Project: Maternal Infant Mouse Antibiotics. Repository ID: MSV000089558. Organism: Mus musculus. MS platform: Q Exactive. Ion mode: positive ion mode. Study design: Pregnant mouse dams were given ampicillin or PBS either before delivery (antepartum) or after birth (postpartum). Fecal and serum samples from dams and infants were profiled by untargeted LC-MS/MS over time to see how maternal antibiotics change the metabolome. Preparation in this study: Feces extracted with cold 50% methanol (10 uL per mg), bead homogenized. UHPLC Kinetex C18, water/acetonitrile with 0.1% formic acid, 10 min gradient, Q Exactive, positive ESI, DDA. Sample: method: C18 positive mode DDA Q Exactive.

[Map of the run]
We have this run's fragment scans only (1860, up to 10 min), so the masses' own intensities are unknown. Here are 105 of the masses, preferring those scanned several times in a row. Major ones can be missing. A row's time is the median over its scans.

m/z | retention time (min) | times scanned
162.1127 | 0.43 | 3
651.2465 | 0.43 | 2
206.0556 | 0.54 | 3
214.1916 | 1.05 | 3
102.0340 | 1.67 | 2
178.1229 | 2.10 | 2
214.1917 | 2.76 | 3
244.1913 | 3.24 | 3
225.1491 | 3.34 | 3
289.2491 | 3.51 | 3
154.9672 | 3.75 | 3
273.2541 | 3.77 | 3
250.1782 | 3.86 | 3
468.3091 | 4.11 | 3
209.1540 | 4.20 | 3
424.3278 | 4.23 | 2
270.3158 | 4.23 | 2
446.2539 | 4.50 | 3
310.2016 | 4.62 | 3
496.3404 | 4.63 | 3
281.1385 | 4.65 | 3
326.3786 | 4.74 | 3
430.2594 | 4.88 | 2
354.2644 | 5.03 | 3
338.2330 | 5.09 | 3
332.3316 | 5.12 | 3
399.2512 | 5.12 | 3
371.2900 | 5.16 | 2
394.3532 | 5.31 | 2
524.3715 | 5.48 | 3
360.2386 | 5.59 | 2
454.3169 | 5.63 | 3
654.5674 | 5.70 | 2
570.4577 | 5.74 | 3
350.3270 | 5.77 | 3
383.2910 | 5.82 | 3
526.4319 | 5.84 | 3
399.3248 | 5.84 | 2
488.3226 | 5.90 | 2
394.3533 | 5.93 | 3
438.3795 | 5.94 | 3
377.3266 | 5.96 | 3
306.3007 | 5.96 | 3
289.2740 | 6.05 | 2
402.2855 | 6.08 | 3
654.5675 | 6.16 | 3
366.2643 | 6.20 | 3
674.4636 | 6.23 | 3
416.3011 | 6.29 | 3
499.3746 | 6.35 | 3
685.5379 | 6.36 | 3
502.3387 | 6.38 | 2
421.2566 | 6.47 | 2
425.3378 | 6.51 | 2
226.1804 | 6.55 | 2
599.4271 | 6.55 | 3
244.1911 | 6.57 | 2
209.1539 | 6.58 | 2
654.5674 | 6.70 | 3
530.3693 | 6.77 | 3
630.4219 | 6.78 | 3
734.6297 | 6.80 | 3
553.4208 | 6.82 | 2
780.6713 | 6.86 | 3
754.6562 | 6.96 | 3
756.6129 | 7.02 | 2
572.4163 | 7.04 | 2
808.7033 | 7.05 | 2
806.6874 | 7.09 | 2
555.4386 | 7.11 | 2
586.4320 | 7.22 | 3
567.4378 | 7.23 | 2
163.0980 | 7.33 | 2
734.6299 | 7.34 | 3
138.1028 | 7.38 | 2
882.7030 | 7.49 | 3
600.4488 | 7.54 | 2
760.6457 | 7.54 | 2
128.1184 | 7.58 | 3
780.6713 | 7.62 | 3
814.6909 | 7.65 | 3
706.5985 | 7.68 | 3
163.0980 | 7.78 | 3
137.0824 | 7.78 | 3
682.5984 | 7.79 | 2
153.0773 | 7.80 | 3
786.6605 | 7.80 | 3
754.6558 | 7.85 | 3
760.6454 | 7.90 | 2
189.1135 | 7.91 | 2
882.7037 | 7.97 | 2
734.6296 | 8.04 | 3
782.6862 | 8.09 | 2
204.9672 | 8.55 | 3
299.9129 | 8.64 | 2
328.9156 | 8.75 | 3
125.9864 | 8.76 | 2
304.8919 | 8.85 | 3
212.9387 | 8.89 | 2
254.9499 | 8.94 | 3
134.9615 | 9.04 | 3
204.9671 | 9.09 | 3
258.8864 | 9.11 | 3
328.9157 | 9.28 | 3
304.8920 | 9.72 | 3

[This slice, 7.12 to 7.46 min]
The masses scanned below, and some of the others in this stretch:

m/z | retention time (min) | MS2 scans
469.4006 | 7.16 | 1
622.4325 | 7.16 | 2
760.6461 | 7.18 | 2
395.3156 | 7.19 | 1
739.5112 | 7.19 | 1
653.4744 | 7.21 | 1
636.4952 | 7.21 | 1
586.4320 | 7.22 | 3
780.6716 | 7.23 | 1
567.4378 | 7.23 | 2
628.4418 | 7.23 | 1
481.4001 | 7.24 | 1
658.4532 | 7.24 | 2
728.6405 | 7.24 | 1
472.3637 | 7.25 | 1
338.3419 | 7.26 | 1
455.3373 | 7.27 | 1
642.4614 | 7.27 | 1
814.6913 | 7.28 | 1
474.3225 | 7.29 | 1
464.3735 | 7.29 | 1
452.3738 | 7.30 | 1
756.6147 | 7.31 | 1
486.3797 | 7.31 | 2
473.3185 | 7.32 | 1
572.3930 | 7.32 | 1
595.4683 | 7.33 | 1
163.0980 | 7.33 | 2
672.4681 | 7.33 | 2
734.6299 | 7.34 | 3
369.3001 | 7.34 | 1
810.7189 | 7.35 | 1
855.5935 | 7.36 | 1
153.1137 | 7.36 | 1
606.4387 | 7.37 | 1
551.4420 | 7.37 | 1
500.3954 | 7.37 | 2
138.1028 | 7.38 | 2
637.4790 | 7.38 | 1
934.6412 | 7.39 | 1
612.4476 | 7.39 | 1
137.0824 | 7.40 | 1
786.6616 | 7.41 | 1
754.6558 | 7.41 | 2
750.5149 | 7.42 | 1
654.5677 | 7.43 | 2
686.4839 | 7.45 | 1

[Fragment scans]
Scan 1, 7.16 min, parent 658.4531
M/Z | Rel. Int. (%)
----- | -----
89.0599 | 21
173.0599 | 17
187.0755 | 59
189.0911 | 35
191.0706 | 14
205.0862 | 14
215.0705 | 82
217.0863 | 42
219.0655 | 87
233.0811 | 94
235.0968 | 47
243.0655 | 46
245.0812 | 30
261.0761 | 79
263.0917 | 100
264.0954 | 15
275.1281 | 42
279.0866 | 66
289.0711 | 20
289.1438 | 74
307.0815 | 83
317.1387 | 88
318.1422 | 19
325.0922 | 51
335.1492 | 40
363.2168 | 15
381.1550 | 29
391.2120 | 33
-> Ion formula probably C35H64NO10+. Estimated probability 0.67.
Fragment ions:
173.0599 C11H9O2+
187.0755 C12H11O2+
189.0911 C12H13O2+
191.0706 C11H11O3+
205.0862 C12H13O3+
215.0705 C13H11O3+
217.0863 C13H13O3+
219.0655 C12H11O4+
233.0811 C13H13O4+
235.0968 C13H15O4+
243.0655 C14H11O4+
245.0812 C14H13O4+
261.0761 C14H13O5+
263.0917 C14H15O5+
275.1281 C16H19O4+
279.0866 C14H15O6+
289.0711 C15H13O6+
289.1438 C17H21O4+
307.0815 C15H15O7+
317.1387 C18H21O5+
325.0922 C15H17O8+
335.1492 C18H23O6+

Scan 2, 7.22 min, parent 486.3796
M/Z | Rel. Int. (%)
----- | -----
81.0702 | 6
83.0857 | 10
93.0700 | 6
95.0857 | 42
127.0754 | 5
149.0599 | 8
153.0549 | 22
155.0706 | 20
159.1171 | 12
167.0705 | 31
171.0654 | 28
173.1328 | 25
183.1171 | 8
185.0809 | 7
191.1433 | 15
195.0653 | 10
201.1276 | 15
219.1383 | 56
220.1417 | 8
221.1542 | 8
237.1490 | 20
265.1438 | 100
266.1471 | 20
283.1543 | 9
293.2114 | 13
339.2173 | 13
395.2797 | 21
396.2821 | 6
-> Likely formula C27H48O6 ([M+NH4]+, ion C27H52NO6+). Estimated probability 0.86. Class: Fatty Acyls.
Fragment ions:
81.0702 C6H9+
83.0857 C6H11+
93.0700 C7H9+
95.0857 C7H11+
127.0754 C7H11O2+
149.0599 C9H9O2+
153.0549 C8H9O3+
155.0706 C8H11O3+
159.1171 C12H15+
167.0705 C9H11O3+
171.0654 C8H11O4+
173.1328 C13H17+
183.1171 C14H15+
185.0809 C9H13O4+
191.1433 C13H19O+
195.0653 C10H11O4+
201.1276 C14H17O+
219.1383 C14H19O2+
221.1542 C14H21O2+
237.1490 C14H21O3+
265.1438 C15H21O4+

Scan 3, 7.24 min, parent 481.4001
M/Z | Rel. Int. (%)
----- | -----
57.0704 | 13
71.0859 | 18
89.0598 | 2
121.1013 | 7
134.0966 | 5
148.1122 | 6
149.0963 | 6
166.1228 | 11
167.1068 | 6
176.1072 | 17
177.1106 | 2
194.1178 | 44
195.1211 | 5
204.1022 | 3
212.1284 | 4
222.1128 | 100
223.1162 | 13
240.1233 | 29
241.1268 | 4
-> Likely formula C28H49NO4 ([M+NH4]+, ion C28H53N2O4+). Estimated probability 0.80.
Fragment ions:
57.0704 C4H9+
71.0859 C5H11+
121.1013 C9H13+
134.0966 C9H12N+
148.1122 C10H14N+
149.0963 C10H13O+
166.1228 C10H16NO+
167.1068 C10H15O2+
176.1072 C11H14NO+
194.1178 C11H16NO2+
212.1284 C11H18NO3+
222.1128 C12H16NO3+
240.1233 C12H18NO4+

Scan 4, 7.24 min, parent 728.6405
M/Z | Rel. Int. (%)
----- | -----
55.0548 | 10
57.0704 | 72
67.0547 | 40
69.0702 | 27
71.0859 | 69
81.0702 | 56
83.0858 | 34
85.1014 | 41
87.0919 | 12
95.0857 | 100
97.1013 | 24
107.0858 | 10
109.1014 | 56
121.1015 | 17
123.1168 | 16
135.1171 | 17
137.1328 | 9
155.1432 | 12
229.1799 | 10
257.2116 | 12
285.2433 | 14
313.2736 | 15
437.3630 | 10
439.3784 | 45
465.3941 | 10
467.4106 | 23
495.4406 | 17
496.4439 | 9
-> Ion formula probably C43H86NO7+. Another ion of the same compound would help confirm this. Estimated probability 0.80.
Fragment ions:
55.0548 C4H7+
57.0704 C4H9+
67.0547 C5H7+
69.0702 C5H9+
71.0859 C5H11+
81.0702 C6H9+
83.0858 C6H11+
85.1014 C6H13+
95.0857 C7H11+
97.1013 C7H13+
107.0858 C8H11+
109.1014 C8H13+
121.1015 C9H13+
123.1168 C9H15+
135.1171 C10H15+
137.1328 C10H17+
155.1432 C10H19O+
229.1799 C13H25O3+
257.2116 C15H29O3+
285.2433 C17H33O3+
313.2736 C19H37O3+
439.3784 C27H51O4+
467.4106 C29H55O4+
495.4406 C31H59O4+

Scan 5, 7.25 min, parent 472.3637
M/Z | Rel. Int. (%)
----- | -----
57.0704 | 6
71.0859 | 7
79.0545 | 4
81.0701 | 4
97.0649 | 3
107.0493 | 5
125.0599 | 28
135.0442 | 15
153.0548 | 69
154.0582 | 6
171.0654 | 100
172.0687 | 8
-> Likely formula C26H46O6 ([M+NH4]+, ion C26H50NO6+). Estimated probability 0.93.
Fragment ions:
57.0704 C4H9+
71.0859 C5H11+
107.0493 C7H7O+
125.0599 C7H9O2+
135.0442 C8H7O2+
153.0548 C8H9O3+
171.0654 C8H11O4+

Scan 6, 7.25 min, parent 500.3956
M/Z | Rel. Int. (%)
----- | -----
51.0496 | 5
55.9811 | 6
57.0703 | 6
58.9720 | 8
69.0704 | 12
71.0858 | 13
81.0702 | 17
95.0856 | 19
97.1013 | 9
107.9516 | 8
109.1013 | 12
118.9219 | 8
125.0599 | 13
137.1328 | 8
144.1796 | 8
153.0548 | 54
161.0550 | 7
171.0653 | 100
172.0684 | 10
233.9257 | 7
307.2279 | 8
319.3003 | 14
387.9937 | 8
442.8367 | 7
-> Likely formula C28H50O6 ([M+NH4]+, ion C28H54NO6+). A better scan would help confirm this. Estimated probability 0.86.
Fragment ions:
57.0703 C4H9+
69.0704 C5H9+
71.0858 C5H11+
81.0702 C6H9+
95.0856 C7H11+
97.1013 C7H13+
109.1013 C8H13+
125.0599 C7H9O2+
137.1328 C10H17+
153.0548 C8H9O3+
171.0653 C8H11O4+
319.3003 C22H39O+ loss of C6H15NO5

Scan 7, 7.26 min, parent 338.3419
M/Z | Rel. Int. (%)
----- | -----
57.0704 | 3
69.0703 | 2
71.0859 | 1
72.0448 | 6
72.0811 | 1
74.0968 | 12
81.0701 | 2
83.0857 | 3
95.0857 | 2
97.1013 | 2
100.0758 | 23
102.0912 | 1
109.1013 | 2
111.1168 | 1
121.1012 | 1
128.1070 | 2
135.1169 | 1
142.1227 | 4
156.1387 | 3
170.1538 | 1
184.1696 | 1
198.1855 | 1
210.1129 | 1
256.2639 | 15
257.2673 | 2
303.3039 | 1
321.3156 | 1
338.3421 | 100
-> Likely formula C22H43NO ([M+H]+, ion C22H44NO+). Estimated probability 0.73. Class: Fatty Acyls.
Fragment ions:
57.0704 C4H9+
69.0703 C5H9+
71.0859 C5H11+
72.0448 C3H6NO+
72.0811 C4H10N+
74.0968 C4H12N+
81.0701 C6H9+
83.0857 C6H11+
95.0857 C7H11+
97.1013 C7H13+
100.0758 C5H10NO+
102.0912 C5H12NO+
109.1013 C8H13+
111.1168 C8H15+
121.1012 C9H13+
128.1070 C7H14NO+
135.1169 C10H15+
142.1227 C8H16NO+ loss of C14H28
156.1387 C9H18NO+ loss of C13H26
170.1538 C10H20NO+ loss of C12H24
184.1696 C11H22NO+ loss of C11H22
198.1855 C12H24NO+ loss of C10H20
256.2639 C16H34NO+ loss of C6H10
321.3156 C22H41O+ loss of NH3
338.3421 C22H44NO+ precursor

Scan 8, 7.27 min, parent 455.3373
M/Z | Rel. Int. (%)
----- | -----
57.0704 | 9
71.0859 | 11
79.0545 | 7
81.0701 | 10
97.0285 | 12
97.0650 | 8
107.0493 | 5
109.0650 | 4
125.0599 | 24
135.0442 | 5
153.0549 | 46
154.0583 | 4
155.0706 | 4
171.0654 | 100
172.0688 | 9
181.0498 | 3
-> Comes out with scan 5, and the two masses fit one molecule, C26H46O6, as [M+NH4]+ there and [M+H]+ here. The ion is then C26H47O6+.
Fragment ions:
57.0704 C4H9+
71.0859 C5H11+
79.0545 C6H7+
81.0701 C6H9+
97.0285 C5H5O2+
97.0650 C6H9O+
107.0493 C7H7O+
125.0599 C7H9O2+
135.0442 C8H7O2+
153.0549 C8H9O3+
171.0654 C8H11O4+

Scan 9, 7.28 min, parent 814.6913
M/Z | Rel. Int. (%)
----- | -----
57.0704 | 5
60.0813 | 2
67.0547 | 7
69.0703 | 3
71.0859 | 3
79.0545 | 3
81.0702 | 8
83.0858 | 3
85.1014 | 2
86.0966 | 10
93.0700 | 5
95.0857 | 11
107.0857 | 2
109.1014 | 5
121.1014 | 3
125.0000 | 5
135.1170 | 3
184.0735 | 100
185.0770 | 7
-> Small ions: 109.1014 C8H13+, 95.0857 C7H11+, 86.0966 C5H12N+, 81.0702 C6H9+, 67.0547 C5H7+.

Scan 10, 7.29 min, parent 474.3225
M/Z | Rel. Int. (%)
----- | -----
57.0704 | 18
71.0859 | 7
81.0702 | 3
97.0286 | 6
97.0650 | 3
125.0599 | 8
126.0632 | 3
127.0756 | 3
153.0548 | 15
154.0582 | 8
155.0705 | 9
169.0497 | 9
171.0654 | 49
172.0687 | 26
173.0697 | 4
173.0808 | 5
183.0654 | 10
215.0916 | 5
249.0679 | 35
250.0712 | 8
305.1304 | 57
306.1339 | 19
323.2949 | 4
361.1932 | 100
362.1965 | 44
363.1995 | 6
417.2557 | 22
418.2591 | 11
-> Precursor loses C4H8 to 418.2591. Small ions: 171.0654 C8H11O4+, 169.0497 C8H9O4+, 155.0705 C8H11O3+, 153.0548 C8H9O3+, 125.0599 C7H9O2+, 97.0286 C5H5O2+, 71.0859 C5H11+, 57.0704 C4H9+.

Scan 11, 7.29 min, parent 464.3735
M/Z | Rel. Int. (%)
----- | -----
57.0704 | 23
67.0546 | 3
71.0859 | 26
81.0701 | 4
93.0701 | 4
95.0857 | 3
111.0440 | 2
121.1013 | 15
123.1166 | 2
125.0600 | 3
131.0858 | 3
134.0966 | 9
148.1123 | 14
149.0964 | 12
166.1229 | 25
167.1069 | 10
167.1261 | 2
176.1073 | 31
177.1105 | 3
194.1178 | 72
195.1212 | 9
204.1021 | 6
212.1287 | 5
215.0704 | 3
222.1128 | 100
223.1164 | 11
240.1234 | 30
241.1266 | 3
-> Appears at about the same time as scan 3, and together they fit one molecule, C28H49NO4, as [M+NH4]+ there and [M+H]+ here. That would make the ion C28H50NO4+.
Fragment ions:
57.0704 C4H9+
71.0859 C5H11+
121.1013 C9H13+
134.0966 C9H12N+
148.1123 C10H14N+
149.0964 C10H13O+
166.1229 C10H16NO+
167.1069 C10H15O2+
176.1073 C11H14NO+
194.1178 C11H16NO2+
204.1021 C12H14NO2+
212.1287 C11H18NO3+
222.1128 C12H16NO3+
240.1234 C12H18NO4+

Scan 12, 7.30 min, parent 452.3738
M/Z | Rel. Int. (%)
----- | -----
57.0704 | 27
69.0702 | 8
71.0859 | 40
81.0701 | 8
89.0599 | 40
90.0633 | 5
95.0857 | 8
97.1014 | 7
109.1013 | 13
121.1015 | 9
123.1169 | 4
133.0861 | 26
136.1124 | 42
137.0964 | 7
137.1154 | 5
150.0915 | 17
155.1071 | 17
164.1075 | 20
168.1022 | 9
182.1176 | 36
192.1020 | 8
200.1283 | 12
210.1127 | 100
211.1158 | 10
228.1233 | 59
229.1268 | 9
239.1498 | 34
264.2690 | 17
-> Ion formula probably C27H50NO4+. Estimated probability 0.76. Class: Fatty Acyls.
Fragment ions:
57.0704 C4H9+
69.0702 C5H9+
71.0859 C5H11+
81.0701 C6H9+
95.0857 C7H11+
97.1014 C7H13+
109.1013 C8H13+
121.1015 C9H13+
123.1169 C9H15+
136.1124 C9H14N+
137.0964 C9H13O+
150.0915 C9H12NO+
155.1071 C9H15O2+
164.1075 C10H14NO+
168.1022 C9H14NO2+
182.1176 C10H16NO2+
192.1020 C11H14NO2+
200.1283 C10H18NO3+
210.1127 C11H16NO3+
228.1233 C11H18NO4+
264.2690 C18H34N+ loss of C9H16O4

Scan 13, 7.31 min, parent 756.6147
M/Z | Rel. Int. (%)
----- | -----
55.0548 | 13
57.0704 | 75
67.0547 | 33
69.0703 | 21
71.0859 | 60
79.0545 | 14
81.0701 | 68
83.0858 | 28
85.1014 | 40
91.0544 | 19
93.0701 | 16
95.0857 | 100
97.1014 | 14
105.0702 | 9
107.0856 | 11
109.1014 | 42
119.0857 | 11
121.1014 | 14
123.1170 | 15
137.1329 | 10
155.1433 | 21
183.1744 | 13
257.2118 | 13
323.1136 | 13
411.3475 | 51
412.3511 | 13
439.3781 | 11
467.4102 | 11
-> Ion formula probably C45H83NNaO6+. Another ion of the same compound would help confirm this. Estimated probability 0.75.
Fragment ions:
55.0548 C4H7+
57.0704 C4H9+
67.0547 C5H7+
69.0703 C5H9+
71.0859 C5H11+
79.0545 C6H7+
81.0701 C6H9+
83.0858 C6H11+
85.1014 C6H13+
91.0544 C7H7+
93.0701 C7H9+
95.0857 C7H11+
97.1014 C7H13+
105.0702 C8H9+
107.0856 C8H11+
109.1014 C8H13+
119.0857 C9H11+
121.1014 C9H13+
123.1170 C9H15+
137.1329 C10H17+
155.1433 C10H19O+
183.1744 C12H23O+
257.2118 C15H29O3+
411.3475 C25H47O4+
439.3781 C27H51O4+
467.4102 C29H55O4+

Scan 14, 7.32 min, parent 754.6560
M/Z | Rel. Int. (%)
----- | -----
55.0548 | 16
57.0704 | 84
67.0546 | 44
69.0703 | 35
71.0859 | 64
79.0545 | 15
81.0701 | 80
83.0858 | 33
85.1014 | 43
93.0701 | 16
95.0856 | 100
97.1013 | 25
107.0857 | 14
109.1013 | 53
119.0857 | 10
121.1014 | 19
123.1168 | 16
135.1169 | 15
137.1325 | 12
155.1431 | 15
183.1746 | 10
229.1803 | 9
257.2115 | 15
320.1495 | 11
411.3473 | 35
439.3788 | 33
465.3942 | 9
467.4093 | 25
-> Ion formula probably C45H88NO7+. Estimated probability 0.68.
Fragment ions:
55.0548 C4H7+
57.0704 C4H9+
67.0546 C5H7+
69.0703 C5H9+
71.0859 C5H11+
79.0545 C6H7+
81.0701 C6H9+
83.0858 C6H11+
85.1014 C6H13+
93.0701 C7H9+
95.0856 C7H11+
97.1013 C7H13+
107.0857 C8H11+
109.1013 C8H13+
119.0857 C9H11+
121.1014 C9H13+
123.1168 C9H15+
135.1169 C10H15+
137.1325 C10H17+
155.1431 C10H19O+
183.1746 C12H23O+
229.1803 C13H25O3+
257.2115 C15H29O3+
411.3473 C25H47O4+
439.3788 C27H51O4+
465.3942 C29H53O4+
467.4093 C29H55O4+

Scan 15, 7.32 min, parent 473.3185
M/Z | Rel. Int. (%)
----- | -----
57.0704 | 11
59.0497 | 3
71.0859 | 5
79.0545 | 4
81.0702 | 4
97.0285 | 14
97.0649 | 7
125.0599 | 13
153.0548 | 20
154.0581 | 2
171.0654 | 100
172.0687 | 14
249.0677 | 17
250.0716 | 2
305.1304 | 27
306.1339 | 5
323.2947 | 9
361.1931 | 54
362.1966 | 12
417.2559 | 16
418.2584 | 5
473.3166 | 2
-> Ion formula probably C29H46O3P+.

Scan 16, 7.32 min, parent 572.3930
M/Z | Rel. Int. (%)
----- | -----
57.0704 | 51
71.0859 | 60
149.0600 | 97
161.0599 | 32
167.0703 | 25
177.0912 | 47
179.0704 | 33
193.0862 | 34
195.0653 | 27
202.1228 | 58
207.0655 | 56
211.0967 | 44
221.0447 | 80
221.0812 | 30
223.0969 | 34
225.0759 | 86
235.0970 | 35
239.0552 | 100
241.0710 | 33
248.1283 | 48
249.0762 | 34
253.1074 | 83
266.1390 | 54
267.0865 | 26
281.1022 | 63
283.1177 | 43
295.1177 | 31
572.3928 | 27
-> Small ions: 71.0859 C5H11+. Tentative formulas, best first: C27H59NO9P+ 0.14.

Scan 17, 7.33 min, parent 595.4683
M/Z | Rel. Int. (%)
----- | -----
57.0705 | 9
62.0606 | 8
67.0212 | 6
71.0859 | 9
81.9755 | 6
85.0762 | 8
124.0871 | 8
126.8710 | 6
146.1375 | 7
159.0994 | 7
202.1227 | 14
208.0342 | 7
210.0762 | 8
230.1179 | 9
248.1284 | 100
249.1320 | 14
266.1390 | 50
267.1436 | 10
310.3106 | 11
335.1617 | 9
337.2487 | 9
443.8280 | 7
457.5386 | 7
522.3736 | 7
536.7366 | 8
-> Small ions: 124.0871 C6H10N3+, 85.0762 C4H9N2+, 71.0859 C5H11+, 62.0606 C2H8NO+.

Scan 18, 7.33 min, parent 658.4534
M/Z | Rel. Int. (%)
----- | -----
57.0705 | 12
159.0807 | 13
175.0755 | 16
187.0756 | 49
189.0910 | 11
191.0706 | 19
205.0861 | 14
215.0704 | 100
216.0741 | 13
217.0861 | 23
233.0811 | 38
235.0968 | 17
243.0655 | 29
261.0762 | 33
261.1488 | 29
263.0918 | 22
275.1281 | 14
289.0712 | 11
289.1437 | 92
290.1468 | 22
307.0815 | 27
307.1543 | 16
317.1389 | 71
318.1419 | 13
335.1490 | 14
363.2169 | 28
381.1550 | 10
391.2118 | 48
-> Unknown.

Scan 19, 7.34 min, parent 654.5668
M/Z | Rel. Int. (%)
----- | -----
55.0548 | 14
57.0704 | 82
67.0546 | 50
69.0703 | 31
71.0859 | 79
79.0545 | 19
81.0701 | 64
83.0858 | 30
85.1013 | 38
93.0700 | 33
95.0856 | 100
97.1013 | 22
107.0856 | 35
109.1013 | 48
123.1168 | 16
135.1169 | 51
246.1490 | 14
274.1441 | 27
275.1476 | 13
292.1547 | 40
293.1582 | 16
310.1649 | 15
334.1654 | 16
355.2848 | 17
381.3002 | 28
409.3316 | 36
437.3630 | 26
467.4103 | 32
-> Composition C39H76NO6+; not identified further. Estimated probability 0.97. Class: Glycerolipids.
Fragment ions:
55.0548 C4H7+
57.0704 C4H9+
67.0546 C5H7+
69.0703 C5H9+
71.0859 C5H11+
79.0545 C6H7+
81.0701 C6H9+
83.0858 C6H11+
85.1013 C6H13+
93.0700 C7H9+
95.0856 C7H11+
97.1013 C7H13+
107.0856 C8H11+
109.1013 C8H13+
123.1168 C9H15+
135.1169 C10H15+
246.1490 C15H20NO2+
355.2848 C21H39O4+
381.3002 C23H41O4+
409.3316 C25H45O4+
437.3630 C27H49O4+
467.4103 C29H55O4+ loss of C10H21NO2

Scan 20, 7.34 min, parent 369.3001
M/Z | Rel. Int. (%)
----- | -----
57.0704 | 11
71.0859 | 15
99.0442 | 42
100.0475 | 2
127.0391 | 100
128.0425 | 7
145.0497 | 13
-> Likely formula C22H40O4 ([M+H]+, ion C22H41O4+). Estimated probability 0.96. Class: Fatty Acyls.
Fragment ions:
57.0704 C4H9+
71.0859 C5H11+
99.0442 C5H7O2+
127.0391 C6H7O3+
145.0497 C6H9O4+

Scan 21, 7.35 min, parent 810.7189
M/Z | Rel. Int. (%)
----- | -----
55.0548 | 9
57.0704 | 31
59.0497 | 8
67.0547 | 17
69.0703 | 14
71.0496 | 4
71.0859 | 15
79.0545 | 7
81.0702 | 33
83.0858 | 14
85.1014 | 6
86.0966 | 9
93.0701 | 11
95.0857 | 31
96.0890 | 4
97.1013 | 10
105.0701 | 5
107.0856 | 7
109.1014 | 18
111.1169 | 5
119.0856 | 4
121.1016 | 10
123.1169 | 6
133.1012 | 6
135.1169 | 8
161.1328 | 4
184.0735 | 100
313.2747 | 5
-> Small ions: 135.1169 C10H15+, 133.1012 C10H13+, 123.1169 C9H15+, 121.1016 C9H13+, 109.1014 C8H13+, 107.0856 C8H11+, 97.1013 C7H13+, 95.0857 C7H11+, 93.0701 C7H9+, 86.0966 C5H12N+, 85.1014 C6H13+, 83.0858 C6H11+, 81.0702 C6H9+, 79.0545 C6H7+, 71.0859 C5H11+, 69.0703 C5H9+, 67.0547 C5H7+, 59.0497 C3H7O+, 57.0704 C4H9+.

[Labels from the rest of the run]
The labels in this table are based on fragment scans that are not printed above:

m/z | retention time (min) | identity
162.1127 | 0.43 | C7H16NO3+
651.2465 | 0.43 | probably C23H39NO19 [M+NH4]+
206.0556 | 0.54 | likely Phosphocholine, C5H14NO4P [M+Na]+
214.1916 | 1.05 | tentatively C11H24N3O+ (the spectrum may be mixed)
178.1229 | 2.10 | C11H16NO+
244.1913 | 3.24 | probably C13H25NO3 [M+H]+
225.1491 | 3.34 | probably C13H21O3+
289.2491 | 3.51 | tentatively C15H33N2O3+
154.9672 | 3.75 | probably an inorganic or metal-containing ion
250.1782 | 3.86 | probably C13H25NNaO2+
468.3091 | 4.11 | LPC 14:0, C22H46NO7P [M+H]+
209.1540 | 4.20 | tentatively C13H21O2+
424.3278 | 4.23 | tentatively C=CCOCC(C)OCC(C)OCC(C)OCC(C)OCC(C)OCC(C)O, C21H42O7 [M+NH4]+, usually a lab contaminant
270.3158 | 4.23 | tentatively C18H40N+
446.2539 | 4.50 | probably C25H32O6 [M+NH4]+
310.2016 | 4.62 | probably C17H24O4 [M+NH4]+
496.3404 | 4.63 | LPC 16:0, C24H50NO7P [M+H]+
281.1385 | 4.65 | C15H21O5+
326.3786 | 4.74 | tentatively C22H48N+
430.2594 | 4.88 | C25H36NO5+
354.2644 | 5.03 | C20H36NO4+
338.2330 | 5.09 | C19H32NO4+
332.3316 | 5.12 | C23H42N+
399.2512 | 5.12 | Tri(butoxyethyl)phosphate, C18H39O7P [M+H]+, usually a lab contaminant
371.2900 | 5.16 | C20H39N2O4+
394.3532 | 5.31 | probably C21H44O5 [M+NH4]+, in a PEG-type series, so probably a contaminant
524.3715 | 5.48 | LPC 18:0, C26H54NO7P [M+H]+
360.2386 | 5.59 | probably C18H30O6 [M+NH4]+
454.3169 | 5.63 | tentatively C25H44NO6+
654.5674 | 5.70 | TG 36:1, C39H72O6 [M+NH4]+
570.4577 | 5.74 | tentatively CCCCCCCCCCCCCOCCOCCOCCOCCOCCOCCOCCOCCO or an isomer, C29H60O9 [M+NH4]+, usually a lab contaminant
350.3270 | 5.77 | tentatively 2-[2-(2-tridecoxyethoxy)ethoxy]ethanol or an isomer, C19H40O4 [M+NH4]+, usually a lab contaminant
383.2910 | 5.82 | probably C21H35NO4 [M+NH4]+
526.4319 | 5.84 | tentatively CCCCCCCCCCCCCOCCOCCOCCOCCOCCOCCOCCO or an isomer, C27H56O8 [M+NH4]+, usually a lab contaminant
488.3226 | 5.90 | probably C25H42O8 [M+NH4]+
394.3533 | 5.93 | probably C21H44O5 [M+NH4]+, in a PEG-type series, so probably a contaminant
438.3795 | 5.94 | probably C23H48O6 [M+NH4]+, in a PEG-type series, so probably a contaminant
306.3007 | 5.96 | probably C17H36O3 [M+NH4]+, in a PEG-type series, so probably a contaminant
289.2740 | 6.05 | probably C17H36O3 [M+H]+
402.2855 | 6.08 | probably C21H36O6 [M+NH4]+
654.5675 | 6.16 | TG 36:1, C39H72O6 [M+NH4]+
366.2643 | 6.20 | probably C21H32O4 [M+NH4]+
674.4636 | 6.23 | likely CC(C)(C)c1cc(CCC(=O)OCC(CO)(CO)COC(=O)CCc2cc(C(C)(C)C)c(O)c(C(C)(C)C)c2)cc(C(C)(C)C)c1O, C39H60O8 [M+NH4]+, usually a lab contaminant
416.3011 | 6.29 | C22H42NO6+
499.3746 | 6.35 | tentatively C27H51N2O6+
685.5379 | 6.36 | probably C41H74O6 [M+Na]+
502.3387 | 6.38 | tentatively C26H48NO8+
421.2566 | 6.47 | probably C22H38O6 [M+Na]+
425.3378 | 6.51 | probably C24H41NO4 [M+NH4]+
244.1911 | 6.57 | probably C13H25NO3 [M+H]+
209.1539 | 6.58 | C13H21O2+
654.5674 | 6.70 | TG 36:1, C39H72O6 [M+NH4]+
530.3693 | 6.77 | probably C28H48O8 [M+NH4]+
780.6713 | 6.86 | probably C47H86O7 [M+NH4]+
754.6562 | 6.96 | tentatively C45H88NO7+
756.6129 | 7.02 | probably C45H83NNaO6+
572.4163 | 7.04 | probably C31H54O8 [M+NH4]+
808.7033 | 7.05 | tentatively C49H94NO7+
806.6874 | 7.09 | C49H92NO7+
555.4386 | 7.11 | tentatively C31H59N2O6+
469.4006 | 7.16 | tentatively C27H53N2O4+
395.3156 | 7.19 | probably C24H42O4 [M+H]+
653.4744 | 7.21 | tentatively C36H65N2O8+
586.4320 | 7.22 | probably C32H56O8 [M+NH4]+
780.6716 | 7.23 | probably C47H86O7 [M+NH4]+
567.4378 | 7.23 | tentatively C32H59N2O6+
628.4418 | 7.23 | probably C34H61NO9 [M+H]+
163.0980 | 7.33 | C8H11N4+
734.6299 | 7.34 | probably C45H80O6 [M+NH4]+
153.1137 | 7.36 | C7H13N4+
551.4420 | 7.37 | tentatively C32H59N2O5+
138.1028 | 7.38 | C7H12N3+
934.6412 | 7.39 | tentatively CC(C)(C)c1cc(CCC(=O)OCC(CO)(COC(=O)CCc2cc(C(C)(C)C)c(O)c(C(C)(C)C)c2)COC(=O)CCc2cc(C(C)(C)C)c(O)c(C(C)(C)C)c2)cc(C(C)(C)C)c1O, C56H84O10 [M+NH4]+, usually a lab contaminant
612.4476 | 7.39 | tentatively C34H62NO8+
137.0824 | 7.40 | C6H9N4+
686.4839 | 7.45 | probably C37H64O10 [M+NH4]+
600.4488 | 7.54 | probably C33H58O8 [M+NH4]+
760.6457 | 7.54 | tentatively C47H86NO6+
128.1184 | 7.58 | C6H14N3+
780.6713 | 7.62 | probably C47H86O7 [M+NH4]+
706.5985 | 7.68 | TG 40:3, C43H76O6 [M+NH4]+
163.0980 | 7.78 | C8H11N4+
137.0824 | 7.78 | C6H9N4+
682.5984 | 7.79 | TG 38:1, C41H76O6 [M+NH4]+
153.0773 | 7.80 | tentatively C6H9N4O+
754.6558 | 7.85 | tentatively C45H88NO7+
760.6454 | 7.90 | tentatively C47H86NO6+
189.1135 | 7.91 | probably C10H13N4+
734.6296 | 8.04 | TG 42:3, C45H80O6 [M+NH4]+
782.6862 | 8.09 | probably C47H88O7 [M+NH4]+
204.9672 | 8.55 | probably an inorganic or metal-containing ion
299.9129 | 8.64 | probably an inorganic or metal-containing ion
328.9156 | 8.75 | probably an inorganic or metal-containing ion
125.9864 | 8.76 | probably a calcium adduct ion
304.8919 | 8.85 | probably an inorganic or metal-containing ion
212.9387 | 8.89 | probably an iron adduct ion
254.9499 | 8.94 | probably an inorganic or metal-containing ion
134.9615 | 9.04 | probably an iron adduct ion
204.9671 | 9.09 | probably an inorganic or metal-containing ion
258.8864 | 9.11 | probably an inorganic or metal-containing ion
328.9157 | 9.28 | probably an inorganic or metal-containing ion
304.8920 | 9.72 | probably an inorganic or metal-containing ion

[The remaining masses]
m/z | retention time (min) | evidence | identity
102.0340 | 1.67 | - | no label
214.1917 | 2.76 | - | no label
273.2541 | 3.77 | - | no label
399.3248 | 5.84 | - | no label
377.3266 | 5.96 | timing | probably [M+H]+ of the molecule that gives 394.3533 (C21H44O5), in a PEG-type series, so probably a contaminant
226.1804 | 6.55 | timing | probably [M+H-H2O]+ of the molecule that gives 244.1911 (C13H25NO3)
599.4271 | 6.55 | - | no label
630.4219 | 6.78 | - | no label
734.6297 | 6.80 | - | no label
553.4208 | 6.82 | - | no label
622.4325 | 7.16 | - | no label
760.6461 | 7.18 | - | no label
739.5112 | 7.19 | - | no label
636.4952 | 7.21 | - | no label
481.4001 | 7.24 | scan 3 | probably C28H49NO4 [M+NH4]+
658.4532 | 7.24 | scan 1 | tentatively C35H64NO10+
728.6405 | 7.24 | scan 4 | tentatively C43H86NO7+
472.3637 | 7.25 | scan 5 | probably C26H46O6 [M+NH4]+
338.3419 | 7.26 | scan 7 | probably C22H43NO [M+H]+
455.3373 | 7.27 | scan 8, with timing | probably [M+H]+ of the molecule that gives 472.3637 (C26H46O6)
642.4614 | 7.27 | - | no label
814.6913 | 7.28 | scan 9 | no label
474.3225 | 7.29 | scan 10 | no label
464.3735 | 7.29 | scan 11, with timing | probably [M+H]+ of the molecule that gives 481.4001 (C28H49NO4)
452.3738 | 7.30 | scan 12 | tentatively C27H50NO4+
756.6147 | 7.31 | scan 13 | tentatively C45H83NNaO6+
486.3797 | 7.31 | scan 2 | probably C27H48O6 [M+NH4]+
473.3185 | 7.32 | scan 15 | tentatively C29H46O3P+
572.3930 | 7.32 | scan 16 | no label
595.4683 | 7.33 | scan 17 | no label
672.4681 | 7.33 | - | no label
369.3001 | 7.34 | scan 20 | probably C22H40O4 [M+H]+
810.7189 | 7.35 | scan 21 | no label
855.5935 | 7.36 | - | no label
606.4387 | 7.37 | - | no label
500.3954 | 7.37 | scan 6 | probably C28H50O6 [M+NH4]+
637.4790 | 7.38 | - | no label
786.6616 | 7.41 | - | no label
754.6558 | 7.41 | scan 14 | tentatively C45H88NO7+
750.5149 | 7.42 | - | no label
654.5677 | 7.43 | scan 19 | C39H76NO6+
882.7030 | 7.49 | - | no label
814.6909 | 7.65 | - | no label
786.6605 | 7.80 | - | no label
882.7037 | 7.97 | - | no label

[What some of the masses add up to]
- At 5.93 min, 2 masses probably come from one molecule, C21H44O5, in a PEG-type series, so probably a contaminant: 394.3533 [M+NH4]+ and 377.3266 [M+H]+.
- At 6.57 min, 2 masses probably come from one molecule, C13H25NO3: 244.1911 [M+H]+ and 226.1804 [M+H-H2O]+.
- At 7.24 min, 2 masses probably come from one molecule, C28H49NO4: 481.4001 [M+NH4]+ and 464.3735 [M+H]+.
- At 7.25 min, 2 masses probably come from one molecule, C26H46O6: 472.3637 [M+NH4]+ and 455.3373 [M+H]+.